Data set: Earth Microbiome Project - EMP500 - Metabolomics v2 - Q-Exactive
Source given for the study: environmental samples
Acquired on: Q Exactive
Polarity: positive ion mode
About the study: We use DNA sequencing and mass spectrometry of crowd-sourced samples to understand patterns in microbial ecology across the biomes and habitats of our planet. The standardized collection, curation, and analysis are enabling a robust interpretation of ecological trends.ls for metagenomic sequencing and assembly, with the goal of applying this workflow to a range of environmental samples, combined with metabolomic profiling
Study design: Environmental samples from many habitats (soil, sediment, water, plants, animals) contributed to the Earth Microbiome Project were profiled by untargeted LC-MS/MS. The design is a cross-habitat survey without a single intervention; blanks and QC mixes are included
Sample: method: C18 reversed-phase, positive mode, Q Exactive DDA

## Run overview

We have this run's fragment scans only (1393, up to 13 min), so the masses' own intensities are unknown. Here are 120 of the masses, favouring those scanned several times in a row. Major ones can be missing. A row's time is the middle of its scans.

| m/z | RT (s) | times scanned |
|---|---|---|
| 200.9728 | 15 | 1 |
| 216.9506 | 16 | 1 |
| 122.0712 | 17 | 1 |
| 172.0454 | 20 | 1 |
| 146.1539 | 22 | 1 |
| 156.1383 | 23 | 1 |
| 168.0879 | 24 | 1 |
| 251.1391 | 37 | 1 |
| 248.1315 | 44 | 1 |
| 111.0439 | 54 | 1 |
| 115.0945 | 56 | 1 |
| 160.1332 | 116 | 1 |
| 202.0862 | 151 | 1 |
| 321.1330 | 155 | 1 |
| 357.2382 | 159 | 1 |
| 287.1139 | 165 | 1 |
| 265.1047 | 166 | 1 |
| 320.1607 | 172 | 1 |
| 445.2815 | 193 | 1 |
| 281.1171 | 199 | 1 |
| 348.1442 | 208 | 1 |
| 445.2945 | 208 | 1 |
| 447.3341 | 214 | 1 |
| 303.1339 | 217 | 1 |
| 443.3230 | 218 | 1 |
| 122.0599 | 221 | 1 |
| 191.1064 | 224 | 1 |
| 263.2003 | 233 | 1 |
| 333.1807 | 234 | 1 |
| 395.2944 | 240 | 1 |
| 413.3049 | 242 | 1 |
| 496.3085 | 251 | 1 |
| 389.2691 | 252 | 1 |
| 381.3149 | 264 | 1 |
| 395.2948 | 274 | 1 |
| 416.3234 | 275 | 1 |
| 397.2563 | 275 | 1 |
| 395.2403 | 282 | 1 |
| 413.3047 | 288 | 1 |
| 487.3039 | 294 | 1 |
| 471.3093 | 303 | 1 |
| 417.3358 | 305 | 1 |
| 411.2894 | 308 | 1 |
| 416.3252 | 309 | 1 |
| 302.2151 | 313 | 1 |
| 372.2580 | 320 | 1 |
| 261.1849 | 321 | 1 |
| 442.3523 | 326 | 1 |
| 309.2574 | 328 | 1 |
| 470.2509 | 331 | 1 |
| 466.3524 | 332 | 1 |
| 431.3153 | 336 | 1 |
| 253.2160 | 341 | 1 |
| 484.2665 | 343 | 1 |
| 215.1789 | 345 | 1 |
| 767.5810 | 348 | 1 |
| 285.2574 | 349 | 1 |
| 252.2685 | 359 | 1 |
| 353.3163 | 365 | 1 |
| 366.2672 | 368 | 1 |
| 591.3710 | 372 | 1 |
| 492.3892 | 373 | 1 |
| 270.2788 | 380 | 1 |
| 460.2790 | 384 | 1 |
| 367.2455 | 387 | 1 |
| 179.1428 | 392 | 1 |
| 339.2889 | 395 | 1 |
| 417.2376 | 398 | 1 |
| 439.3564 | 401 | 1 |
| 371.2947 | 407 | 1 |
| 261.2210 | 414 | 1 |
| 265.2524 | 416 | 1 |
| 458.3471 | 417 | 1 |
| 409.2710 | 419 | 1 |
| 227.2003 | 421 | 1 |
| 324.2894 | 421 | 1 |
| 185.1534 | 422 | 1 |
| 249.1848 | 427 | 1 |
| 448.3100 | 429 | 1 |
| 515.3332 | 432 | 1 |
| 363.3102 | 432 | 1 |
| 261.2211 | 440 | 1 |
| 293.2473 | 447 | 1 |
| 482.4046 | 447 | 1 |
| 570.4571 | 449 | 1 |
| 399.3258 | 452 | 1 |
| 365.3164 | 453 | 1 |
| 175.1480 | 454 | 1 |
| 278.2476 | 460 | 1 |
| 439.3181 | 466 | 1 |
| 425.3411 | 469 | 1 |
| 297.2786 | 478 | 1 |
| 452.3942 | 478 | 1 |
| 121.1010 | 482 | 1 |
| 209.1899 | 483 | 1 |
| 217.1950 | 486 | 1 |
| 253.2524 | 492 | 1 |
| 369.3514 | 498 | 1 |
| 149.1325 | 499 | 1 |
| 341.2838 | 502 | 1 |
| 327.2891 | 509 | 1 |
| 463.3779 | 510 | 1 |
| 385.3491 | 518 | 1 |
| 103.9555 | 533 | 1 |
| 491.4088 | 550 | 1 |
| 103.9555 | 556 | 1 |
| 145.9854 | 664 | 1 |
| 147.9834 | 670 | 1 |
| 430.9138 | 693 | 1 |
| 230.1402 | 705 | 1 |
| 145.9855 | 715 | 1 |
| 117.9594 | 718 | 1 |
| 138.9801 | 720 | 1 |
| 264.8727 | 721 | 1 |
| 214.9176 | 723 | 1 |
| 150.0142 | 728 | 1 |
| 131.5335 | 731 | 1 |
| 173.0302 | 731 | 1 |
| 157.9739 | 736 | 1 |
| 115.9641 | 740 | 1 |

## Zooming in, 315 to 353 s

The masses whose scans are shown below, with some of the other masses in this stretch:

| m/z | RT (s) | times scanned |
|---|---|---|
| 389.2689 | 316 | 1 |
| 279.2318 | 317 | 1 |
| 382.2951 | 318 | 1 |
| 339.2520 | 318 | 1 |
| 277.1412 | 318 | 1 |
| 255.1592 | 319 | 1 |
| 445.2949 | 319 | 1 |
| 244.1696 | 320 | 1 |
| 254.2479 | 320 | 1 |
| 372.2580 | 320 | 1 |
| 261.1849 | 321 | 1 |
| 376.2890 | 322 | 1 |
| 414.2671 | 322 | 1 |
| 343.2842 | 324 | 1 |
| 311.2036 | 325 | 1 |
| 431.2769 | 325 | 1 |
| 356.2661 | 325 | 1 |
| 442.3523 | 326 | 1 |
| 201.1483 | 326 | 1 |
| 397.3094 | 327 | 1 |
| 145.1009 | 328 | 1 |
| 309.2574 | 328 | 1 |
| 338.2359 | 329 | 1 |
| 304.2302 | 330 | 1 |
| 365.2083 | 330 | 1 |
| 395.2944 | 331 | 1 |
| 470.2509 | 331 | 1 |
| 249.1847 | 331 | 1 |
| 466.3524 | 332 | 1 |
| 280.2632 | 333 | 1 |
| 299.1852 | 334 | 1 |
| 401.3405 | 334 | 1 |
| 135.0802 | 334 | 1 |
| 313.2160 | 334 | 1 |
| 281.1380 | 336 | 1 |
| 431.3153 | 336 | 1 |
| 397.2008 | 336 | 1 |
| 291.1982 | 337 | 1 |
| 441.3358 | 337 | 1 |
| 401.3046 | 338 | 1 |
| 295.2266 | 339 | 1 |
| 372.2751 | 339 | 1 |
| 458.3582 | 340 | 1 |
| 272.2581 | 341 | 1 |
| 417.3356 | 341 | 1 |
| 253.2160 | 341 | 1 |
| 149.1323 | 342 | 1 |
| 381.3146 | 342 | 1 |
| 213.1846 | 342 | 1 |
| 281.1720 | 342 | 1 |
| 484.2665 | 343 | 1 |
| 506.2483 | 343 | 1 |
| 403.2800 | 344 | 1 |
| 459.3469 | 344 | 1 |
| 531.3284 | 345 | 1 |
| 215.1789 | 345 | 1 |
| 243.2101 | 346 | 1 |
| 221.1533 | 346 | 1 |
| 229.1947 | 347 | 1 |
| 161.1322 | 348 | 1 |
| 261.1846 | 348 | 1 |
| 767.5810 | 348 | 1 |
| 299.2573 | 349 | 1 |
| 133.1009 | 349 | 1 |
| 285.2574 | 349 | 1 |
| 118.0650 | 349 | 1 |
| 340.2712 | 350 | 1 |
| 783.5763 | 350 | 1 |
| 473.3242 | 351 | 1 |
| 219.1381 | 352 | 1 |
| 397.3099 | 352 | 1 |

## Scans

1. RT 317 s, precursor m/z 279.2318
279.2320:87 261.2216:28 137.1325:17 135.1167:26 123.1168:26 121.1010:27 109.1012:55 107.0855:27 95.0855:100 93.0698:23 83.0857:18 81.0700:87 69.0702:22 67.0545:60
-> Composition C18H31O2+; not identified further. Confidence 1.00.
Assigned peaks: 67.0545 = C5H7+; 69.0702 = C5H9+; 81.0700 = C6H9+; 83.0857 = C6H11+; 93.0698 = C7H9+; 95.0855 = C7H11+; 107.0855 = C8H11+; 109.1012 = C8H13+; 123.1168 = C9H15+; 137.1325 = C10H17+; 261.2216 = C18H29O+; 279.2320 = C18H31O2+ precursor

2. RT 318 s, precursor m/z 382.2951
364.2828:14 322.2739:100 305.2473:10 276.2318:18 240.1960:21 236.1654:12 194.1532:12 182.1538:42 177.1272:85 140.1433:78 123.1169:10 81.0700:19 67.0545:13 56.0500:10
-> Composition C22H40NO4+; not identified further. Confidence 0.99.
Assigned peaks: 56.0500 = C3H6N+; 67.0545 = C5H7+; 81.0700 = C6H9+; 123.1169 = C9H15+; 140.1433 = C9H18N+; 177.1272 = C12H17O+; 182.1538 = C11H20NO+; 194.1532 = C12H20NO+; 236.1654 = C14H22NO2+; 240.1960 = C14H26NO2+; 276.2318 = C18H30NO+; 305.2473 = C20H33O2+; 322.2739 = C20H36NO2+

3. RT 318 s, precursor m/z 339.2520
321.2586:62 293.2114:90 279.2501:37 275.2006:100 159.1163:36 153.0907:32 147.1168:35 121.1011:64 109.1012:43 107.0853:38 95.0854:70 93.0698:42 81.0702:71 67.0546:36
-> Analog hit: FA 18:2;O3 | [M+H-H2O]+ | delta +28.0313 | +C2H4. (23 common, 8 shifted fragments) That gives C20H35O4+. Treat the relationship as a lead only.
Assigned peaks: 67.0546 = C5H7+; 81.0702 = C6H9+; 93.0698 = C7H9+; 95.0854 = C7H11+; 107.0853 = C8H11+; 109.1012 = C8H13+; 147.1168 = C11H15+; 159.1163 = C12H15+; 275.2006 = C18H27O2+; 293.2114 = C18H29O3+

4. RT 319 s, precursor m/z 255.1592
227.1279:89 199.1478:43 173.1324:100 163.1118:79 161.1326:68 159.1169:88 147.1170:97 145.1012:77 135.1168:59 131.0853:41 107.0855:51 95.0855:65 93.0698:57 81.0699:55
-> Composition C14H23O4+; not identified further. Confidence 0.97.
Assigned peaks: 81.0699 = C6H9+; 93.0698 = C7H9+; 95.0855 = C7H11+; 107.0855 = C8H11+; 131.0853 = C10H11+; 145.1012 = C11H13+; 147.1170 = C11H15+; 159.1169 = C12H15+; 161.1326 = C12H17+; 163.1118 = C11H15O+; 173.1324 = C13H17+; 227.1279 = C12H19O4+

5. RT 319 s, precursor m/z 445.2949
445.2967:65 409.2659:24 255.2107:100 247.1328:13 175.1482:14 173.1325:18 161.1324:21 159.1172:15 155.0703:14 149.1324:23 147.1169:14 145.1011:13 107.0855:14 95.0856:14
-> Composition C27H41O5+; not identified further. Confidence 0.99. Class: Steroids and steroid derivatives.
Assigned peaks: 95.0856 = C7H11+; 107.0855 = C8H11+; 145.1011 = C11H13+; 147.1169 = C11H15+; 149.1324 = C11H17+; 155.0703 = C8H11O3+; 159.1172 = C12H15+; 161.1324 = C12H17+; 173.1325 = C13H17+; 175.1482 = C13H19+; 247.1328 = C15H19O3+; 255.2107 = C19H27+; 445.2967 = C27H41O5+ precursor

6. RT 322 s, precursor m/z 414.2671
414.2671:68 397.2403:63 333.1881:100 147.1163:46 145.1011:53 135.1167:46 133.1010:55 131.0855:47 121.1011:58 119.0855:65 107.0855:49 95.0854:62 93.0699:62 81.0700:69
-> Composition C22H40NO4S+; not identified further. Confidence 0.94.
Assigned peaks: 81.0700 = C6H9+; 93.0699 = C7H9+; 95.0854 = C7H11+; 107.0855 = C8H11+; 119.0855 = C9H11+; 131.0855 = C10H11+; 133.1010 = C10H13+; 145.1011 = C11H13+; 147.1163 = C11H15+; 333.1881 = C20H29O2S+; 397.2403 = C22H37O4S+; 414.2671 = C22H40NO4S+ precursor

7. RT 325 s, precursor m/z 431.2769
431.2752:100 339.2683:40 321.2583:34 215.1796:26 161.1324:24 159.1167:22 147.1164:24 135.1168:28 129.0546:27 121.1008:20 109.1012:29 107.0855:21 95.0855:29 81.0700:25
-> Tentatively cholic acid, CC(CCC(=O)O)C1CCC2C3C(O)CC4CC(O)CCC4(C)C3CC(O)C12C or a related isomer (C24H40O5, [M+Na]+). Confidence 0.58. Class: Steroids and steroid derivatives.
Possible structures for C24H40O5 [M+Na]+ (probability): cholic acid, CC(CCC(=O)O)C1CCC2C3C(O)CC4CC(O)CCC4(C)C3CC(O)C12C (0.10); avicholic acid, CC(CCC(=O)O)C1C(O)CC2C3C(O)CC4CC(O)CCC4(C)C3CCC21C (0.06); 6a,12a-Dihydroxylithocholic acid, CC(CCC(=O)O)C1CCC2C3CC(O)C4CC(O)CCC4(C)C3CC(O)C12C (0.05); CC(CCC(=O)O)C1CCC2C3C(O)CC4CC(O)CCC4(C)C3C(O)CC12C (0.03); not listed (0.76)
Assigned peaks: 81.0700 = C6H9+; 95.0855 = C7H11+; 107.0855 = C8H11+; 109.1012 = C8H13+; 129.0546 = C6H9O3+; 147.1164 = C11H15+; 159.1167 = C12H15+; 161.1324 = C12H17+; 215.1796 = C16H23+; 339.2683 = C24H35O+; 431.2752 = C24H40NaO5+ precursor

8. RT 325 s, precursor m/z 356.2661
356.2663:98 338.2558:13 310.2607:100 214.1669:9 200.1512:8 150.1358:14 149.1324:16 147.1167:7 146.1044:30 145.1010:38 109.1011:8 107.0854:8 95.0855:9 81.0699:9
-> Composition C24H35O2+; not identified further. The selected precursor is its M+1 isotope peak.

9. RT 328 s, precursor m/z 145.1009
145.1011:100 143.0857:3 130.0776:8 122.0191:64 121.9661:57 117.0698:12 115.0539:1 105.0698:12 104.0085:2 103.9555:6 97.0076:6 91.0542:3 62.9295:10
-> Composition C11H13+; not identified further. A better scan would help confirm this.

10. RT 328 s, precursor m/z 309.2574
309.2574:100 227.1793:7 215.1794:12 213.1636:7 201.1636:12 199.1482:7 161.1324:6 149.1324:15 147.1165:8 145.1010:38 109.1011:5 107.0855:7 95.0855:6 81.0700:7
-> Ion formula probably C23H33+. The call may need more than this one scan. Confidence 0.61.
Assigned peaks: 81.0700 = C6H9+; 95.0855 = C7H11+; 107.0855 = C8H11+; 109.1011 = C8H13+; 145.1010 = C11H13+; 147.1165 = C11H15+; 149.1324 = C11H17+; 161.1324 = C12H17+; 199.1482 = C15H19+; 201.1636 = C15H21+; 213.1636 = C16H21+; 215.1794 = C16H23+; 227.1793 = C17H23+; 309.2574 = C23H33+ precursor

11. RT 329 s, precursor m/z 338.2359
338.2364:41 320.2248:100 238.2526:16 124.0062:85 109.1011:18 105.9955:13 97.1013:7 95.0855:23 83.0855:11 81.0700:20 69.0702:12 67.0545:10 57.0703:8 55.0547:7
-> Likely formula C16H35NO4S ([M+H]+, ion C16H36NO4S+). Confidence 0.98. Class: Organic sulfonic acids and derivatives.
Possible structures for C16H35NO4S [M+H]+ (probability): CCCCCCCCCCCCCC(O)C(N)CS(=O)(=O)O (in silico) (0.14); CCCCCCCCCCCCC(O)CC(N)CS(=O)(=O)O (in silico) (0.04); not listed (0.82)
Assigned peaks: 55.0547 = C4H7+; 57.0703 = C4H9+; 67.0545 = C5H7+; 69.0702 = C5H9+; 81.0700 = C6H9+; 83.0855 = C6H11+; 95.0855 = C7H11+; 97.1013 = C7H13+; 105.9955 = C2H4NO2S+; 109.1011 = C8H13+; 124.0062 = C2H6NO3S+; 238.2526 = C16H32N+; 320.2248 = C16H34NO3S+; 338.2364 = C16H36NO4S+ precursor

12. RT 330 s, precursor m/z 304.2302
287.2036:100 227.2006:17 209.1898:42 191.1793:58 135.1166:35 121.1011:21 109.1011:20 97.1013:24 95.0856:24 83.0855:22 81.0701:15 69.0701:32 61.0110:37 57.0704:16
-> Composition C16H34NO2S+; not identified further. Confidence 0.92.
Assigned peaks: 57.0704 = C4H9+; 61.0110 = C2H5S+; 69.0701 = C5H9+; 81.0701 = C6H9+; 83.0855 = C6H11+; 95.0856 = C7H11+; 97.1013 = C7H13+; 109.1011 = C8H13+; 191.1793 = C14H23+; 209.1898 = C14H25O+; 227.2006 = C14H27O2+; 287.2036 = C16H31O2S+

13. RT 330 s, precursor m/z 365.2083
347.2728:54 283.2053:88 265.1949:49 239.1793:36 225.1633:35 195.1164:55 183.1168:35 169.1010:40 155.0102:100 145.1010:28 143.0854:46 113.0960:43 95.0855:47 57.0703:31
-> Composition C22H30NaO3+; not identified further. Another ion of the same compound would help confirm this. Confidence 0.92.
Assigned peaks: 57.0703 = C4H9+; 95.0855 = C7H11+; 113.0960 = C7H13O+; 143.0854 = C11H11+; 145.1010 = C11H13+; 169.1010 = C13H13+; 183.1168 = C14H15+; 195.1164 = C15H15+; 225.1633 = C17H21+; 239.1793 = C18H23+; 265.1949 = C20H25+; 283.2053 = C20H27O+

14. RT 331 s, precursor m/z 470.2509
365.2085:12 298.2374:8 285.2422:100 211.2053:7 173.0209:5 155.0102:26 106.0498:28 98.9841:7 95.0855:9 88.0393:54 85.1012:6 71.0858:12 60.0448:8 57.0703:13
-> A weak lead: LPS 14:0, C20H40NO9P, [M+H]+. Confidence 0.59.
Assigned peaks: 57.0703 = C4H9+; 60.0448 = C2H6NO+; 71.0858 = C5H11+; 85.1012 = C6H13+; 88.0393 = C3H6NO2+; 95.0855 = C7H11+; 98.9841 = H4O4P+; 106.0498 = C3H8NO3+; 155.0102 = C3H8O5P+; 173.0209 = C3H10O6P+; 211.2053 = C14H27O+; 285.2422 = C17H33O3+; 298.2374 = C17H32NO3+; 365.2085 = C17H34O6P+

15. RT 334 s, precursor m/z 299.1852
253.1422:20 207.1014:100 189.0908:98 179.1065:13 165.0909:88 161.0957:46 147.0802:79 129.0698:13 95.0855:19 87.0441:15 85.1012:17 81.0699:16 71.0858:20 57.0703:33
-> Ion formula probably C16H27O5+. Confidence 0.53.
Possible structures for C16H26O5 [M+H]+ (probability): CCOC(=O)CCC1CCCC(CCC(=O)OCC)C1=O (0.09); CCOC(=O)CCCC=COC=CCCCC(=O)OCC (in silico) (0.03); not listed (0.88)
Assigned peaks: 57.0703 = C4H9+; 71.0858 = C5H11+; 81.0699 = C6H9+; 85.1012 = C6H13+; 87.0441 = C4H7O2+; 95.0855 = C7H11+; 129.0698 = C10H9+; 147.0802 = C10H11O+; 161.0957 = C11H13O+; 165.0909 = C10H13O2+; 179.1065 = C11H15O2+

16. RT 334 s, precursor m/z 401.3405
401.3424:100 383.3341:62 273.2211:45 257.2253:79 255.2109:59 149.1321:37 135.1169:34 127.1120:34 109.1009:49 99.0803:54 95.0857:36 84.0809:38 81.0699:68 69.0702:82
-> Low-mass fragments fit 149.1321 C11H17+, 127.1120 C8H15O+, 109.1009 C8H13+, 99.0803 C6H11O+, 95.0857 C7H11+, 84.0809 C5H10N+, 81.0699 C6H9+, 69.0702 C5H9+.

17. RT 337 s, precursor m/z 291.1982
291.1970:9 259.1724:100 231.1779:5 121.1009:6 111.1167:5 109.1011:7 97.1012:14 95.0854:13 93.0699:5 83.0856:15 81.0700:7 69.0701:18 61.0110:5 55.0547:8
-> Mass differences fit CH4O to 259.1724. Formula candidates: C15H31O3S+, score 0.51. Top candidate: [M+H]+ of C15H30O3S. If C15H31O3S+: fragments: 259.1724 C14H27O2S+, 231.1779 C13H27OS+, 111.1167 C8H15+, 109.1011 C8H13+, 97.1012 C7H13+, 95.0854 C7H11+, 93.0699 C7H9+, 83.0856 C6H11+, 81.0700 C6H9+, 69.0701 C5H9+, 61.0110 C2H5S+, 55.0547 C4H7+.

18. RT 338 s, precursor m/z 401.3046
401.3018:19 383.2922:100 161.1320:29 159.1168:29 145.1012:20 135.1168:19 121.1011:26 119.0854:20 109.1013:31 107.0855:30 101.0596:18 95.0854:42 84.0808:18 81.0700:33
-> Low-mass fragments fit 161.1320 C12H17+, 159.1168 C12H15+, 145.1012 C11H13+, 119.0854 C9H11+, 109.1013 C8H13+, 107.0855 C8H11+, 101.0596 C5H9O2+, 95.0854 C7H11+, 84.0808 C5H10N+, 81.0700 C6H9+.

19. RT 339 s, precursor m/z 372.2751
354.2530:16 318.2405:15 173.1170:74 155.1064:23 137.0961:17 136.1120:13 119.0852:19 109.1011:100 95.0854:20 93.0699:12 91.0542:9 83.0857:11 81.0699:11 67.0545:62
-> Ion formula probably C20H38NO5+. Another ion of the same compound would help confirm this. Confidence 0.52.
Assigned peaks: 67.0545 = C5H7+; 81.0699 = C6H9+; 83.0857 = C6H11+; 91.0542 = C7H7+; 93.0699 = C7H9+; 95.0854 = C7H11+; 109.1011 = C8H13+; 119.0852 = C9H11+; 136.1120 = C9H14N+; 137.0961 = C9H13O+; 155.1064 = C9H15O2+; 173.1170 = C9H17O3+

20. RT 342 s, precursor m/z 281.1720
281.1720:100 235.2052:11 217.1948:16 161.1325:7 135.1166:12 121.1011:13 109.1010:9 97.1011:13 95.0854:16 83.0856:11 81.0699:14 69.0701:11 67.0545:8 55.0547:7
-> Ion formula probably C14H26NaO4+. Confidence 0.76.
Assigned peaks: 55.0547 = C4H7+; 67.0545 = C5H7+; 69.0701 = C5H9+; 81.0699 = C6H9+; 83.0856 = C6H11+; 95.0854 = C7H11+; 97.1011 = C7H13+; 109.1010 = C8H13+; 161.1325 = C12H17+; 281.1720 = C14H26NaO4+ precursor

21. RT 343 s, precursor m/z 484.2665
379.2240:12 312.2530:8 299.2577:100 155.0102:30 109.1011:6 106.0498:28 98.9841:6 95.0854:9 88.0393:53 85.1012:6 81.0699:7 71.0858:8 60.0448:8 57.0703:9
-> A weak lead: LPS 15:0, C21H42NO9P, [M+H]+. Confidence 0.60.
Assigned peaks: 57.0703 = C4H9+; 60.0448 = C2H6NO+; 71.0858 = C5H11+; 81.0699 = C6H9+; 85.1012 = C6H13+; 88.0393 = C3H6NO2+; 95.0854 = C7H11+; 98.9841 = H4O4P+; 106.0498 = C3H8NO3+; 109.1011 = C8H13+; 155.0102 = C3H8O5P+; 299.2577 = C18H35O3+; 312.2530 = C18H34NO3+; 379.2240 = C18H36O6P+

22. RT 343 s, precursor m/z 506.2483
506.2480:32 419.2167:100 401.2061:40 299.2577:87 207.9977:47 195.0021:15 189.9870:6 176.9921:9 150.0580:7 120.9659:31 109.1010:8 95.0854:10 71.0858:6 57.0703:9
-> Elutes with scan 21, and the two masses fit one molecule, C21H42NO9P, as [M+H]+ there and [M+Na]+ here. A weak lead: LPS 15:0, C21H42NO9P, [M+Na]+. Confidence 0.67.
Assigned peaks: 57.0703 = C4H9+; 71.0858 = C5H11+; 95.0854 = C7H11+; 109.1010 = C8H13+; 176.9921 = C3H7NaO5P+; 189.9870 = C3H6NNaO5P+; 195.0021 = C3H9NaO6P+; 207.9977 = C3H8NNaO6P+; 299.2577 = C18H35O3+; 401.2061 = C18H35NaO6P+; 419.2167 = C18H37NaO7P+; 506.2480 = C21H42NNaO9P+ precursor

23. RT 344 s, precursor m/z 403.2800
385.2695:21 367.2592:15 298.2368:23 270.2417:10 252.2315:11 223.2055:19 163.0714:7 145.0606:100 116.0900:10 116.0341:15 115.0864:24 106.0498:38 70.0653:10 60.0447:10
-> Likely formula C20H38N2O6 ([M+H]+, ion C20H39N2O6+). Confidence 0.98. Class: Carboxylic acids and derivatives.
Possible structures for C20H38N2O6 [M+H]+ (probability): CCCCCCCCCCCCC(O)CC(=O)NCC(=O)NC(CO)C(=O)O (in silico) (0.08); CC(C)CCCCCCCCCC(O)CC(=O)NCC(=O)NC(CO)C(=O)O (in silico) (0.07); not listed (0.85)
Assigned peaks: 60.0447 = C2H6NO+; 70.0653 = C4H8N+; 106.0498 = C3H8NO3+; 115.0864 = C5H11N2O+; 116.0341 = C4H6NO3+; 145.0606 = C5H9N2O3+; 163.0714 = C5H11N2O4+; 223.2055 = C15H27O+; 252.2315 = C16H30NO+; 270.2417 = C16H32NO2+; 298.2368 = C17H32NO3+; 367.2592 = C20H35N2O4+; 385.2695 = C20H37N2O5+

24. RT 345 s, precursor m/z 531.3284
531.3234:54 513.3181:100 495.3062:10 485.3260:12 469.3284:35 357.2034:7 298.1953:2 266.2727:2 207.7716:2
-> Mass differences fit H2O to 513.3181, 2 H2O to 495.3062. Formula candidates: C29H48NaO7+, score 0.75. Top candidate: [M+Na]+ of C29H48O7. If C29H48NaO7+: fragments: 513.3181 C29H46NaO6+, 469.3284 C28H46NaO4+, 357.2034 C20H30NaO4+.

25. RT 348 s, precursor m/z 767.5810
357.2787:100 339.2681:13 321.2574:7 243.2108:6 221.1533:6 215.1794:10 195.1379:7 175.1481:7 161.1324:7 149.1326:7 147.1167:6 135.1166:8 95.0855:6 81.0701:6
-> Tentatively CC(CCC(=O)OC1CCC2(C)C(CCC3C2CC(O)C2(C)C(C(C)CCC(=O)O)CCC32)C1)C1CCC2C3CCC4CC(O)CCC4(C)C3CC(O)C12C or a related isomer (C48H78O7, [M+H]+). Confidence 0.51.
Assigned peaks: 81.0701 = C6H9+; 95.0855 = C7H11+; 147.1167 = C11H15+; 149.1326 = C11H17+; 161.1324 = C12H17+; 175.1481 = C13H19+; 195.1379 = C12H19O2+; 215.1794 = C16H23+; 221.1533 = C14H21O2+; 243.2108 = C18H27+; 321.2574 = C24H33+; 339.2681 = C24H35O+; 357.2787 = C24H37O2+

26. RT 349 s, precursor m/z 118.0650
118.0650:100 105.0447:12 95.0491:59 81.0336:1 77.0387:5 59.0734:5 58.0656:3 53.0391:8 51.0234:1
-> Ion formula probably C8H8N+.

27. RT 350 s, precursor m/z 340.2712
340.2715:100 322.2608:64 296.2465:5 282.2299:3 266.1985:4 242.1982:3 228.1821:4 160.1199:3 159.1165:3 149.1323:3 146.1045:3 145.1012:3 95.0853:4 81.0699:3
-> Ion formula probably C24H35O+. The selected precursor is its M+1 isotope peak.

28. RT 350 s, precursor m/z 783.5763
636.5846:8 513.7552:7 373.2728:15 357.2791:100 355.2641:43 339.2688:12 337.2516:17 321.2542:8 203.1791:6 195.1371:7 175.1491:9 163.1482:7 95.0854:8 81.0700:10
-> Tentatively CC(CCC(=O)O)C1CCC2C3C(O)CC4CC(OC(=O)CCC(C)C5CCC6C7C(O)CC8CC(O)CCC8(C)C7CC(O)C56C)CCC4(C)C3CCC12C or a related isomer (C48H78O8, [M+H]+). Confidence 0.52. Class: Steroids and steroid derivatives.
Possible structures for C48H78O8 [M+H]+ (probability): CC(CCC(=O)O)C1CCC2C3C(O)CC4CC(OC(=O)CCC(C)C5CCC6C7C(O)CC8CC(O)CCC8(C)C7CC(O)C56C)CCC4(C)C3CCC12C (0.35); CC(CCC(=O)OC1CCC2(C)C(C1)CC(O)C1C2CC(O)C2(C)C(C(C)CCC(=O)O)CCC12)C1CCC2C3CCC4CC(O)CCC4(C)C3CC(O)C12C (0.19); CC(CCC(=O)OC(=O)CCC(C)C1CCC2C3C(O)CC4CC(O)CCC4(C)C3CC(O)C12C)C1CCC2C3C(O)CC4CC(O)CCC4(C)C3CCC12C (0.14); CC(CCC(=O)OC1CCC2(C)C(C1)CC(O)C1C2CC(O)C2(C)C(C(C)CCC(=O)O)CCC12)C1CCC2C3C(O)CC4CC(O)CCC4(C)C3CCC12C (0.12); not listed (0.20)
Assigned peaks: 81.0700 = C6H9+; 95.0854 = C7H11+; 163.1482 = C12H19+; 195.1371 = C12H19O2+; 203.1791 = C15H23+; 337.2516 = C24H33O+; 339.2688 = C24H35O+; 355.2641 = C24H35O2+; 357.2791 = C24H37O2+; 373.2728 = C24H37O3+

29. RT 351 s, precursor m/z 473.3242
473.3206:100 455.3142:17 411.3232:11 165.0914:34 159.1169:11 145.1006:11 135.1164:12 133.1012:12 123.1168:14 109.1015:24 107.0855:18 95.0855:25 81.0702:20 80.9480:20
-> Mass differences fit H2O to 455.3142. Low-mass fragments fit 165.0914 C10H13O2+, 159.1169 C12H15+, 145.1006 C11H13+, 133.1012 C10H13+, 123.1168 C9H15+, 109.1015 C8H13+, 107.0855 C8H11+, 95.0855 C7H11+, 81.0702 C6H9+.

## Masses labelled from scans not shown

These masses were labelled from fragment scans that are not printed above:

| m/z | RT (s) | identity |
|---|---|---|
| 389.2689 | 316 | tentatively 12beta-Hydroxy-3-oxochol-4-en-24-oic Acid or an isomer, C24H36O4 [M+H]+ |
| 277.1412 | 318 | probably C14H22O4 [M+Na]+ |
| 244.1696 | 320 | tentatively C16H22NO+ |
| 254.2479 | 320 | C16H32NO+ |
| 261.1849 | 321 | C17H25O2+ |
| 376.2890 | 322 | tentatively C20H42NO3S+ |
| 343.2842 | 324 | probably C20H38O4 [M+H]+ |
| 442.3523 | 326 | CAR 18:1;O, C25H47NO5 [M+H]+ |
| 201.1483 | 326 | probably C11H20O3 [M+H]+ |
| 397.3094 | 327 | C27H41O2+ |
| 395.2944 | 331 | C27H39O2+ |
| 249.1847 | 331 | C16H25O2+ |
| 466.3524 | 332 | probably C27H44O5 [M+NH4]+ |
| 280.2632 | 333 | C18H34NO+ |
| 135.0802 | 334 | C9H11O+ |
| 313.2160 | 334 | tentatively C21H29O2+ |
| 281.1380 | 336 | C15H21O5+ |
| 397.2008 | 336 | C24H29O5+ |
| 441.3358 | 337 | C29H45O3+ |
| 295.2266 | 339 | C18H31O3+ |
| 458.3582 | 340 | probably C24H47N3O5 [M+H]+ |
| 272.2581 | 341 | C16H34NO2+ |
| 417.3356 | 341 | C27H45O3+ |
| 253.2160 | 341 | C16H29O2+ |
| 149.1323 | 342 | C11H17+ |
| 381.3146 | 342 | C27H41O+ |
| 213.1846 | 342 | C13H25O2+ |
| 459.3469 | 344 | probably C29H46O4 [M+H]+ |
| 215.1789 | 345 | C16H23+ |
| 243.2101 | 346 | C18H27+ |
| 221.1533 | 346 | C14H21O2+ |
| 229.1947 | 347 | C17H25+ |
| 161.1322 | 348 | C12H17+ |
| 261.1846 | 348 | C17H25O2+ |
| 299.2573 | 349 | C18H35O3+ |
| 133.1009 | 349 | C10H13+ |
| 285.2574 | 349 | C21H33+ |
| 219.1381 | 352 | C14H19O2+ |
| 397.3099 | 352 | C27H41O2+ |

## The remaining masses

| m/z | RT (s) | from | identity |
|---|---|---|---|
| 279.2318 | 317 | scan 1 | C18H31O2+ |
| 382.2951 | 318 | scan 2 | C22H40NO4+ |
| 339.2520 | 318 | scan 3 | C20H35O4+ |
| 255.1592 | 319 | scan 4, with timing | probably [M+H]+ of the molecule that gives 277.1412 (C14H22O4) |
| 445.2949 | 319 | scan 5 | C27H41O5+ |
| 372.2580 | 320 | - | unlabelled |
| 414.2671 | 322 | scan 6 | C22H40NO4S+ |
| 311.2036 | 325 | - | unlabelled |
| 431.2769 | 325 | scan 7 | tentatively cholic acid or an isomer, C24H40O5 [M+Na]+ |
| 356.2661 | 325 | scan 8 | perhaps an isotope peak of C24H35O2+ |
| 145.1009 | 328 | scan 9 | probably C11H13+ |
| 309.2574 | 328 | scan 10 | tentatively C23H33+ |
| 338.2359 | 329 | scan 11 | probably C16H35NO4S [M+H]+ |
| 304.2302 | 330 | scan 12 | C16H34NO2S+ |
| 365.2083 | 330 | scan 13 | probably C22H30NaO3+ |
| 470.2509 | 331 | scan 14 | tentatively LPS 14:0, C20H40NO9P [M+H]+ |
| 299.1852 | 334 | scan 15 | tentatively C16H27O5+ |
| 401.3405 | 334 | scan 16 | unlabelled |
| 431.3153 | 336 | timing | probably [M+H-H2O]+ of the molecule that gives 466.3524 (C27H44O5) |
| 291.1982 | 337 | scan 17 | unlabelled |
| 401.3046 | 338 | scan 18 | unlabelled |
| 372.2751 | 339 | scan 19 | tentatively C20H38NO5+ |
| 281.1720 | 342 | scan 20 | tentatively C14H26NaO4+ |
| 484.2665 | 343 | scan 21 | tentatively LPS 15:0, C21H42NO9P [M+H]+ |
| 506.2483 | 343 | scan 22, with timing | probably [M+Na]+ of the molecule that gives 484.2665 (tentatively LPS 15:0) |
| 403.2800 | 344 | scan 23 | probably C20H38N2O6 [M+H]+ |
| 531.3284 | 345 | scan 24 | unlabelled |
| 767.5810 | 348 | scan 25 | tentatively CC(CCC(=O)OC1CCC2(C)C(CCC3C2CC(O)C2(C)C(C(C)CCC(=O)O)CCC32)C1)C1CCC2C3CCC4CC(O)CCC4(C)C3CC(O)C12C or an isomer, C48H78O7 [M+H]+ |
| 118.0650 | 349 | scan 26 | tentatively C8H8N+ |
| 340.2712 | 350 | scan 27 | perhaps an isotope peak of C24H35O+ |
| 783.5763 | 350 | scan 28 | tentatively CC(CCC(=O)O)C1CCC2C3C(O)CC4CC(OC(=O)CCC(C)C5CCC6C7C(O)CC8CC(O)CCC8(C)C7CC(O)C56C)CCC4(C)C3CCC12C or an isomer, C48H78O8 [M+H]+ |
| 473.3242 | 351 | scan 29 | unlabelled |

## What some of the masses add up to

- At 318 s, 2 masses probably come from one molecule, C14H22O4: 277.1412 [M+Na]+ and 255.1592 [M+H]+.
- At 332 s, 2 masses probably come from one molecule, C27H44O5: 466.3524 [M+NH4]+ and 431.3153 [M+H-H2O]+.
- At 343 s, 2 masses probably come from one molecule, tentatively LPS 15:0 (C21H42NO9P): 484.2665 [M+H]+ and 506.2483 [M+Na]+.